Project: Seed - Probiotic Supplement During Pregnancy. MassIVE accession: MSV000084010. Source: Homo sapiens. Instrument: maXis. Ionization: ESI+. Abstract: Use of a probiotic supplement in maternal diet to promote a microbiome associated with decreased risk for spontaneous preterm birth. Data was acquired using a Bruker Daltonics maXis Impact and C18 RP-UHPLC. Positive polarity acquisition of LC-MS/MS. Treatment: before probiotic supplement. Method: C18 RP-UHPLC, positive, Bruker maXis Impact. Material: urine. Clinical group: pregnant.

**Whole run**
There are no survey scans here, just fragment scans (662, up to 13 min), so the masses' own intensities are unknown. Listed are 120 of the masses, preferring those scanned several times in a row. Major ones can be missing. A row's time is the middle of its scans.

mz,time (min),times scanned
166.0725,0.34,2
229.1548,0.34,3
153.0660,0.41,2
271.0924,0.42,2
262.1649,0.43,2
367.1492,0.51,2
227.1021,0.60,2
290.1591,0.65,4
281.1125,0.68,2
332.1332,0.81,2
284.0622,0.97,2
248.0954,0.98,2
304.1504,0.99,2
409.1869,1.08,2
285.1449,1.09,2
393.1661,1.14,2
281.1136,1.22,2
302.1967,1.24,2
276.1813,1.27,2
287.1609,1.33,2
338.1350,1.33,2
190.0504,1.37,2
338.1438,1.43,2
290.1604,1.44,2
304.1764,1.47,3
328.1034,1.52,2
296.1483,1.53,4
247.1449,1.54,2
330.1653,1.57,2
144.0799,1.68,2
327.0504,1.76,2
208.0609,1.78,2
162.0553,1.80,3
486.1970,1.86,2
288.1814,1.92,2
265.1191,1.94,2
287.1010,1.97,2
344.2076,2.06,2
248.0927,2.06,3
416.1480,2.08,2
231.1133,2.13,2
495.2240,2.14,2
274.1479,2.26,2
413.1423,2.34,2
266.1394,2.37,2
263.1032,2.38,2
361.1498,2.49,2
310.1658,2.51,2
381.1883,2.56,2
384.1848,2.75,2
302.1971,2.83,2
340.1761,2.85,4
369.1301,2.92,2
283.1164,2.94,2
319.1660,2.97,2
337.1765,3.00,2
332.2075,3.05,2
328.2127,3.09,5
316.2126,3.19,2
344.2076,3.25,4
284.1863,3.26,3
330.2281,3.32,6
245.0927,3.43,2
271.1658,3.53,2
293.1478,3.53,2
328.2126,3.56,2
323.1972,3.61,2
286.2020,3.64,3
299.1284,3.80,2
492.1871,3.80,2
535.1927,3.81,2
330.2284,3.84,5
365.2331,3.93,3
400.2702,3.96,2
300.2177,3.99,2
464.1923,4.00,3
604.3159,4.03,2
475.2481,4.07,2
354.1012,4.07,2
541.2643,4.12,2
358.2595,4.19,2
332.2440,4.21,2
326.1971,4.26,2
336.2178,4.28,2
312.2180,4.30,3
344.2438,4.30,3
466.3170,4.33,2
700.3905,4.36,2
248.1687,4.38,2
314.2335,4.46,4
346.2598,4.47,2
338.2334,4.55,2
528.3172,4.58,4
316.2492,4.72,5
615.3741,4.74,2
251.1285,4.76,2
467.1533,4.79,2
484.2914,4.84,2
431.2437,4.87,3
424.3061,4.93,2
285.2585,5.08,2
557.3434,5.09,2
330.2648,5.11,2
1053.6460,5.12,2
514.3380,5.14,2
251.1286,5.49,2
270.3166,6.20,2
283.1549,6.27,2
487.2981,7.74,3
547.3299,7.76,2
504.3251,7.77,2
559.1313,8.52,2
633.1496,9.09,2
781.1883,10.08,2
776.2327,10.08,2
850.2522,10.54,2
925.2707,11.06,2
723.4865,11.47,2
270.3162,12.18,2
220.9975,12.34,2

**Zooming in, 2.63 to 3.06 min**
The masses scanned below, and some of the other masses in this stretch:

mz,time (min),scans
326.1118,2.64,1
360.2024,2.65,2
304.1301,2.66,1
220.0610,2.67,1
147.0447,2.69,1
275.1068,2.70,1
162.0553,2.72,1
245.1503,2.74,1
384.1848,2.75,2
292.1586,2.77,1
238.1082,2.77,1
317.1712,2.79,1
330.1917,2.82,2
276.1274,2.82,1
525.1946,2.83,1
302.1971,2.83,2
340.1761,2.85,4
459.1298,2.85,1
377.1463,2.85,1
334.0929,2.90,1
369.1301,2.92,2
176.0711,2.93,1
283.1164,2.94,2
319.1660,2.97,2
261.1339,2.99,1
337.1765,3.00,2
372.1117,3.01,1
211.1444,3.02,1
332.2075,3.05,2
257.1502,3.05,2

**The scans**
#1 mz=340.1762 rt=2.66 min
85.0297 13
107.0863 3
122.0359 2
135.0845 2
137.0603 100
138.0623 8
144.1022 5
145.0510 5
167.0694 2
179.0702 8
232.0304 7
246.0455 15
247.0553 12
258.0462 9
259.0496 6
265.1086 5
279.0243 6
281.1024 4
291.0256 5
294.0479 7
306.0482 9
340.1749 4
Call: Composition C17H26NO6+; not identified further. Estimated probability 0.94.
Peaks:
85.0297 = C4H5O2+
137.0603 = C8H9O2+
144.1022 = C7H14NO2+
179.0702 = C10H11O3+
265.1086 = C14H17O5+
340.1749 = C17H26NO6+ precursor

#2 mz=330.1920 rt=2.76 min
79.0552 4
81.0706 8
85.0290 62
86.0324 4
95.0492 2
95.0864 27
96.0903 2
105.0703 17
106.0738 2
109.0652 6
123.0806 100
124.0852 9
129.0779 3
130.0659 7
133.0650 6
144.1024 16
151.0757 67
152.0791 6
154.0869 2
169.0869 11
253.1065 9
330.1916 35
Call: [M+H]+ of CAR 9:2;O2, C16H27NO6 (rule-based lipid annotation). The places of the oxygens and of any double bond are not determined.
Peaks:
81.0706 = C6H9+
85.0290 = C4H5O2+
95.0864 = C7H11+
105.0703 = C8H9+
109.0652 = C7H9O+
123.0806 = C8H11O+
130.0659 = C9H8N+
133.0650 = C9H9O+
144.1024 = C7H14NO2+
151.0757 = C9H11O2+
169.0869 = C9H13O3+
330.1916 = C16H28NO6+ precursor

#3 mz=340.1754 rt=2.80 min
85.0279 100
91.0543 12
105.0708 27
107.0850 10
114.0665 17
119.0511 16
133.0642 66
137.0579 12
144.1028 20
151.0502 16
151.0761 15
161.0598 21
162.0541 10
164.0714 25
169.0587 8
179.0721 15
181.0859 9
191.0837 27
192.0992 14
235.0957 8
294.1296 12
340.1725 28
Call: Composition C17H26NO6+; not identified further. A better scan would help confirm this. Estimated probability 0.95.
Peaks:
85.0279 = C4H5O2+
91.0543 = C7H7+
105.0708 = C8H9+
107.0850 = C8H11+
144.1028 = C7H14NO2+
151.0761 = C9H11O2+
161.0598 = C10H9O2+
164.0714 = C9H10NO2+
181.0859 = C10H13O3+
340.1725 = C17H26NO6+ precursor

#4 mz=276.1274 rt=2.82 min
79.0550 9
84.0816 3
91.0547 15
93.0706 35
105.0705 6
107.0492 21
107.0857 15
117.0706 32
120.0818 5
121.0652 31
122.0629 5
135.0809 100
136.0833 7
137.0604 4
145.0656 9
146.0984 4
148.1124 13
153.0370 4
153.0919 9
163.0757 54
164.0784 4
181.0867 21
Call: Tentative composition C12H22NO4S+. Estimated probability 0.66.
Peaks:
79.0550 = C6H7+
91.0547 = C7H7+
93.0706 = C7H9+
105.0705 = C8H9+
107.0492 = C7H7O+
107.0857 = C8H11+
117.0706 = C9H9+
121.0652 = C8H9O+
135.0809 = C9H11O+
137.0604 = C8H9O2+
145.0656 = C10H9O+
153.0919 = C9H13O2+
163.0757 = C10H11O2+
181.0867 = C10H13O3+

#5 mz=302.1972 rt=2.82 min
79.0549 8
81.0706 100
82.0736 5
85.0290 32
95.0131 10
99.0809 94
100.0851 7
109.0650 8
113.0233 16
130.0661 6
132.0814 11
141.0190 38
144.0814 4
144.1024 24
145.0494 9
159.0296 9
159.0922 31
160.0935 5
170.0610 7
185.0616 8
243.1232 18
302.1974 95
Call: Tentative composition C15H28NO5+. Estimated probability 0.87.
Peaks:
79.0549 = C6H7+
81.0706 = C6H9+
85.0290 = C4H5O2+
95.0131 = C5H3O2+
99.0809 = C6H11O+
109.0650 = C7H9O+
113.0233 = C5H5O3+
130.0661 = C9H8N+
132.0814 = C9H10N+
141.0190 = C6H5O4+
144.0814 = C10H10N+
144.1024 = C7H14NO2+
145.0494 = C6H9O4+
159.0296 = C6H7O5+
243.1232 = C12H19O5+
302.1974 = C15H28NO5+ precursor

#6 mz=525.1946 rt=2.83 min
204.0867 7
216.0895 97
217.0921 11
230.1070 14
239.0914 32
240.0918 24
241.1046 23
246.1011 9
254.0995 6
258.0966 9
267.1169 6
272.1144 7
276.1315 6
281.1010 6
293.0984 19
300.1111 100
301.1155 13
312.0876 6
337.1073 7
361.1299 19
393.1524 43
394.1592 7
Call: [M+H]+ of C21H28N6O10; best candidate, uncertain: COC(=O)NC(C(=O)OC)C(O)Cc1c(C)nc2n(C)c3c(ncn3C3OC(CO)C(O)C3O)c(=O)n12. Estimated probability 0.54.
Peaks:
204.0867 = C8H14NO5+
216.0895 = C10H10N5O+
239.0914 = C12H15O5+
254.0995 = C7H16N3O7+
276.1315 = C9H18N5O5+
281.1010 = C10H13N6O4+
293.0984 = C10H17N2O8+
312.0876 = C17H14NO5+
393.1524 = C16H21N6O6+
Possible structures for C21H28N6O10 [M+H]+ (probability):
COC(=O)NC(C(=O)OC)C(O)Cc1c(C)nc2n(C)c3c(ncn3C3OC(CO)C(O)C3O)c(=O)n12 (0.54)
not listed (0.46)

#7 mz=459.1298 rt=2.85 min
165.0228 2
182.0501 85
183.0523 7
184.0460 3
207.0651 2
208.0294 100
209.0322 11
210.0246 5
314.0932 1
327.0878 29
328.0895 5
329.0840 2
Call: Likely CSc1nc(NC(=O)NC(C(=O)O)C(C)O)c2ncn(C3OC(CO)C(O)C3O)c2n1 (C16H22N6O8S, [M+H]+). Estimated probability 0.74. Class: Purine nucleosides.
Peaks:
182.0501 = C6H8N5S+
208.0294 = C7H6N5OS+
210.0246 = C5H8NO8+
327.0878 = C11H15N6O4S+ from *n1cnc2c(NC(=O)NC(C(=O)O)C(C)O)nc(SC)nc21
Possible structures for C16H22N6O8S [M+H]+ (probability):
CSc1nc(NC(=O)NC(C(=O)O)C(C)O)c2ncn(C3OC(CO)C(O)C3O)c2n1 (0.74)
not listed (0.26)

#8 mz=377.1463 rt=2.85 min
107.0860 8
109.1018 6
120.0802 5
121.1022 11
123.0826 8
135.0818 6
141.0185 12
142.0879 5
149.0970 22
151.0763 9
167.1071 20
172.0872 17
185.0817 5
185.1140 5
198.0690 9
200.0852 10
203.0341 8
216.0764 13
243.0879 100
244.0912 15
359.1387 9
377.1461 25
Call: Tentative composition C17H21N4O6+. This spectrum alone may not be enough to confirm it. Estimated probability 0.55.
Peaks:
107.0860 = C8H11+
109.1018 = C8H13+
120.0802 = C8H10N+
121.1022 = C9H13+
135.0818 = C9H11O+
141.0185 = C6H5O4+
149.0970 = C10H13O+
151.0763 = C9H11O2+
167.1071 = C10H15O2+
172.0872 = C10H10N3+
185.0817 = C9H13O4+
203.0341 = C11H7O4+
216.0764 = C11H10N3O2+
377.1461 = C17H21N4O6+ precursor
Possible structures for C17H20N4O6 [M+H]+ (probability):
Riboflavin, Cc1cc2nc3c(=O)[nH]c(=O)nc-3n(CC(O)C(O)C(O)CO)c2cc1C (0.37)
Cc1cc2nc3[nH]c(=O)n(CC(O)C(O)C(O)CO)c(=O)c3nc2cc1C (0.05)
Cc1cccc2c1nc1c(=O)n(C)c(=O)nc-1n2CC(O)C(O)C(O)CO (0.04)
not listed (0.54)

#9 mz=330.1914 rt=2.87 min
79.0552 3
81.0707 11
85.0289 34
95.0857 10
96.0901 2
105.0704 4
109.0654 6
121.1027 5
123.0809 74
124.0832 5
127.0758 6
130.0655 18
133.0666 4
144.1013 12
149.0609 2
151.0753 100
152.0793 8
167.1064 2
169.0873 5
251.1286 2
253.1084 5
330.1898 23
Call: C16H28NO6+; most likely C16H27NO6 as [M+H]+. No structure assigned. Estimated probability 0.96. Class: Fatty Acyls.
Peaks:
81.0707 = C6H9+
85.0289 = C4H5O2+
95.0857 = C7H11+
105.0704 = C8H9+
109.0654 = C7H9O+
123.0809 = C8H11O+
127.0758 = C7H11O2+
130.0655 = C9H8N+
151.0753 = C9H11O2+
169.0873 = C9H13O3+
253.1084 = C13H17O5+
330.1898 = C16H28NO6+ precursor

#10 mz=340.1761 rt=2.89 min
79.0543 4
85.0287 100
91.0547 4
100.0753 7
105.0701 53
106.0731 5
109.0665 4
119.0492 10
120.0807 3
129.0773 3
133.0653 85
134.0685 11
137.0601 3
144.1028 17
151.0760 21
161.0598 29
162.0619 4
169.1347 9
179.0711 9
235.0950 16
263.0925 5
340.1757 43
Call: Tentatively the lipid CAR 10:4;O2 (C17H25NO6, [M+H]+). Estimated probability 0.53.
Peaks:
79.0543 = C6H7+
85.0287 = C4H5O2+
100.0753 = C5H10NO+
105.0701 = C8H9+
119.0492 = C8H7O+
133.0653 = C9H9O+
144.1028 = C7H14NO2+
151.0760 = C9H11O2+
161.0598 = C10H9O2+
179.0711 = C10H11O3+
263.0925 = C14H15O5+
340.1757 = C17H26NO6+ precursor

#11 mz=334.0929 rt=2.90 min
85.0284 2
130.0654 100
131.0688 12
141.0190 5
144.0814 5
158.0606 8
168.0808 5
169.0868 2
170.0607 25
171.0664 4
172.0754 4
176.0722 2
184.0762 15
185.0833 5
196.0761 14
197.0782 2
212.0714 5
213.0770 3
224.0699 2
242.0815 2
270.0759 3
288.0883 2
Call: Tentative composition C16H16NO7+. Estimated probability 0.82.
Peaks:
130.0654 = C9H8N+
141.0190 = C6H5O4+
144.0814 = C10H10N+
158.0606 = C10H8NO+
168.0808 = C12H10N+
170.0607 = C11H8NO+
172.0754 = C11H10NO+
184.0762 = C12H10NO+
196.0761 = C13H10NO+
212.0714 = C13H10NO2+

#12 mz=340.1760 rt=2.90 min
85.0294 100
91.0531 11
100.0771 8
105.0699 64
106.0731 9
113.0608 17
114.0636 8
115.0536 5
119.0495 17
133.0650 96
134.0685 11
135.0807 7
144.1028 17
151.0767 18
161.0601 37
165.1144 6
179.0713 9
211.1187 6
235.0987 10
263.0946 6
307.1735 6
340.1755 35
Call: Tentatively the lipid CAR 10:4;O2 (C17H25NO6, [M+H]+). Estimated probability 0.52.
Peaks:
85.0294 = C4H5O2+
105.0699 = C8H9+
113.0608 = C6H9O2+
119.0495 = C8H7O+
133.0650 = C9H9O+
135.0807 = C9H11O+
144.1028 = C7H14NO2+
151.0767 = C9H11O2+
161.0601 = C10H9O2+
179.0713 = C10H11O3+
211.1187 = C8H19O6+
340.1755 = C17H26NO6+ precursor

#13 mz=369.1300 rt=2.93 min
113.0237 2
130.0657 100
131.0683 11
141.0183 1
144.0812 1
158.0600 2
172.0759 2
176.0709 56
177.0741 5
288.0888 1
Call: C16H21N2O8+; most likely C16H17NO8 as [M+NH4]+. No structure assigned. Estimated probability 0.99.
Peaks:
130.0657 = C9H8N+
176.0709 = C10H10NO2+
Possible structures for C16H17NO8 [M+NH4]+ (probability):
O=C(O)Cc1cn(C2OC(C(=O)O)C(O)C(O)C2O)c2ccccc12 (in silico) (0.13)
Indolylacetylglucuronide, O=C(Cc1c[nH]c2ccccc12)OC1OC(C(=O)O)C(O)C(O)C1O (0.05)
not listed (0.82)

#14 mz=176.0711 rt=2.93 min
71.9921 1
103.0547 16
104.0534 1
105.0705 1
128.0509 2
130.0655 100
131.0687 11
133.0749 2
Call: Composition C10H10NO2+; not identified further. Estimated probability 1.00. Class: Indoles and derivatives.
Peaks:
103.0547 = C8H7+
130.0655 = C9H8N+

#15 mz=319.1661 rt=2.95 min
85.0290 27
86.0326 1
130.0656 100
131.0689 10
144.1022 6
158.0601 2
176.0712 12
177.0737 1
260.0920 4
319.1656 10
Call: [M+H]+ of C17H22N2O4; best candidate, uncertain: C[N+](C)(C)CC(CC(=O)[O-])OC(=O)Cc1c[nH]c2ccccc12. Estimated probability 0.64. Class: Indoles and derivatives.
Peaks:
85.0290 = C4H5O2+
130.0656 = C9H8N+
144.1022 = C7H14NO2+
176.0712 = C10H10NO2+
319.1656 = C17H23N2O4+ precursor
Possible structures for C17H22N2O4 [M+H]+ (probability):
C[N+](C)(C)CC(CC(=O)[O-])OC(=O)Cc1c[nH]c2ccccc12 (0.64)
not listed (0.36)

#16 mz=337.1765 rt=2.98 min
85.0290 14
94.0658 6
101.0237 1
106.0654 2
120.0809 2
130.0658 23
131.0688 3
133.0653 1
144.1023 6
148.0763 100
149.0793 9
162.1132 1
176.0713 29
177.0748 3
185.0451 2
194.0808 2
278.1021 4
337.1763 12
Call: Tentative composition C17H25N2O5+. Estimated probability 0.66.
Peaks:
85.0290 = C4H5O2+
94.0658 = C6H8N+
130.0658 = C9H8N+
144.1023 = C7H14NO2+
148.0763 = C9H10NO+
176.0713 = C10H10NO2+
278.1021 = C14H16NO5+
337.1763 = C17H25N2O5+ precursor
Possible structures for C17H24N2O5 [M+H]+ (probability):
C[N+](C)(C)CC(CC(=O)[O-])OC(=O)CCC(=O)Nc1ccccc1 (in silico) (0.14)
not listed (0.86)

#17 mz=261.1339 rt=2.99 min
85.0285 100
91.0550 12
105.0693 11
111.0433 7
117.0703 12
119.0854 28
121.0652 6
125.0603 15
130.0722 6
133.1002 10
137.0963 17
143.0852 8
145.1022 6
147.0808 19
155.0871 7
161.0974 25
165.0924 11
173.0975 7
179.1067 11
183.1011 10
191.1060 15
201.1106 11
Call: C12H21O6+; most likely C12H20O6 as [M+H]+. No structure assigned. Estimated probability 0.92.
Peaks:
85.0285 = C4H5O2+
91.0550 = C7H7+
105.0693 = C8H9+
117.0703 = C9H9+
119.0854 = C9H11+
121.0652 = C8H9O+
125.0603 = C7H9O2+
137.0963 = C9H13O+
143.0852 = C11H11+
145.1022 = C11H13+
147.0808 = C10H11O+
161.0974 = C11H13O+
165.0924 = C10H13O2+
179.1067 = C11H15O2+

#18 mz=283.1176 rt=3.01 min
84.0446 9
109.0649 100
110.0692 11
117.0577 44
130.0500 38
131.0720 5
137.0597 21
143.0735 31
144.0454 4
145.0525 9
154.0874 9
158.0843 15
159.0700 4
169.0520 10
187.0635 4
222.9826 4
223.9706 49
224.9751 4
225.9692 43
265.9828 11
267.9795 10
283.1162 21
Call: Comes out with scan 17, and the two masses fit one molecule, C12H20O6, as [M+H]+ there and [M+Na]+ here. Without that clue: Neutral losses: C6H10O4 to 137.0597. Small ions: 154.0874 C8H12NO2+, 130.0500 C5H8NO3+, 109.0649 C7H9O+, 84.0446 C4H6NO+.

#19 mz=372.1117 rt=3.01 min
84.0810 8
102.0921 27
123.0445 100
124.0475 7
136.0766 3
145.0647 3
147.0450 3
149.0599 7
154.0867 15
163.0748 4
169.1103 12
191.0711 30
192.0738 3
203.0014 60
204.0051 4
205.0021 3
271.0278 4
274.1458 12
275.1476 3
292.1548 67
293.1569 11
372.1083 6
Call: C16H22NO7S+; most likely C16H21NO7S as [M+H]+. No structure assigned. Estimated probability 0.83.
Peaks:
84.0810 = C5H10N+
102.0921 = C5H12NO+
123.0445 = C7H7O2+
149.0599 = C9H9O2+
154.0867 = C8H12NO2+
191.0711 = C11H11O3+
203.0014 = C7H7O5S+
271.0278 = C11H11O6S+
292.1548 = C16H22NO4+
372.1083 = C16H22NO7S+ precursor

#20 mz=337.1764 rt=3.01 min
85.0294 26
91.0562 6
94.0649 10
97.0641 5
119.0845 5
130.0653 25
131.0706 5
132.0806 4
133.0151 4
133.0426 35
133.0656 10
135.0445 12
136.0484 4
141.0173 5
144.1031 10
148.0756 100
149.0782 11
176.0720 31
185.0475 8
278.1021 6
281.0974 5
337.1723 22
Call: Tentative composition C17H25N2O5+. Estimated probability 0.66.
Peaks:
85.0294 = C4H5O2+
94.0649 = C6H8N+
97.0641 = C6H9O+
130.0653 = C9H8N+
132.0806 = C9H10N+
133.0656 = C9H9O+
135.0445 = C8H7O2+
144.1031 = C7H14NO2+
148.0756 = C9H10NO+
176.0720 = C10H10NO2+
278.1021 = C14H16NO5+
Possible structures for C17H24N2O5 [M+H]+ (probability):
C[N+](C)(C)CC(CC(=O)[O-])OC(=O)CCC(=O)Nc1ccccc1 (in silico) (0.14)
not listed (0.86)

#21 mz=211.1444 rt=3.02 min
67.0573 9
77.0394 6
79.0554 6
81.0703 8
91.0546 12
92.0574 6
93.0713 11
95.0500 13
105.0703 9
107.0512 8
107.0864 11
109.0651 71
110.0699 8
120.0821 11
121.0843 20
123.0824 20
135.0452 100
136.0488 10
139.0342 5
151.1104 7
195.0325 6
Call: Tentative composition C11H19N2O2+. Some main peaks are unassigned, so the spectrum may be mixed.

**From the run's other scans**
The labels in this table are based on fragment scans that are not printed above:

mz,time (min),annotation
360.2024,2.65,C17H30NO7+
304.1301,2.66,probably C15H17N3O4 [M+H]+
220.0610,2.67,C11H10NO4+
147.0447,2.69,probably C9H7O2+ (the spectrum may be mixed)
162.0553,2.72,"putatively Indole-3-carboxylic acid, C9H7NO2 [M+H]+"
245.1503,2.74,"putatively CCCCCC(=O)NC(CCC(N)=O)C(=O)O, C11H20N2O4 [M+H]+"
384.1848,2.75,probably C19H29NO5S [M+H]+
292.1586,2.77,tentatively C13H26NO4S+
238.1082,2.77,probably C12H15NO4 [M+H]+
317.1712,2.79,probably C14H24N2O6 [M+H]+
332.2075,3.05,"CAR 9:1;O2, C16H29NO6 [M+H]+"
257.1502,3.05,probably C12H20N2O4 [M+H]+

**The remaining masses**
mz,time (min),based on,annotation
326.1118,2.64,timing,probably [M+Na]+ of the molecule that gives 304.1301 (C15H17N3O4)
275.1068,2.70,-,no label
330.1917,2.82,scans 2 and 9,"CAR 9:2;O2, C16H27NO6 [M+H]+"
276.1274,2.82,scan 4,tentatively C12H22NO4S+
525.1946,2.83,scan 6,"tentatively COC(=O)NC(C(=O)OC)C(O)Cc1c(C)nc2n(C)c3c(ncn3C3OC(CO)C(O)C3O)c(=O)n12, C21H28N6O10 [M+H]+"
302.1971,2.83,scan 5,tentatively C15H28NO5+
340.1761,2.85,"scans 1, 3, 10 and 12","tentatively CAR 10:4;O2, C17H25NO6 [M+H]+"
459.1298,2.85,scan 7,"likely CSc1nc(NC(=O)NC(C(=O)O)C(C)O)c2ncn(C3OC(CO)C(O)C3O)c2n1, C16H22N6O8S [M+H]+"
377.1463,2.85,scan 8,tentatively C17H21N4O6+
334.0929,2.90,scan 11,tentatively C16H16NO7+
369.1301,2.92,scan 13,probably C16H17NO8 [M+NH4]+
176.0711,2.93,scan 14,C10H10NO2+
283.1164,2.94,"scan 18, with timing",probably [M+Na]+ of the molecule that gives 261.1339 (C12H20O6)
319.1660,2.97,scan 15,"tentatively C[N+](C)(C)CC(CC(=O)[O-])OC(=O)Cc1c[nH]c2ccccc12, C17H22N2O4 [M+H]+"
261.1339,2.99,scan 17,probably C12H20O6 [M+H]+
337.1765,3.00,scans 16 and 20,tentatively C17H25N2O5+
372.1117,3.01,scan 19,probably C16H21NO7S [M+H]+
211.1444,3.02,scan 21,tentatively C11H19N2O2+ (the spectrum may be mixed)

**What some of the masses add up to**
- At 2.66 min, 2 masses probably come from one molecule, C15H17N3O4: 304.1301 [M+H]+ and 326.1118 [M+Na]+.
- At 2.99 min, 2 masses probably come from one molecule, C12H20O6: 261.1339 [M+H]+ and 283.1164 [M+Na]+.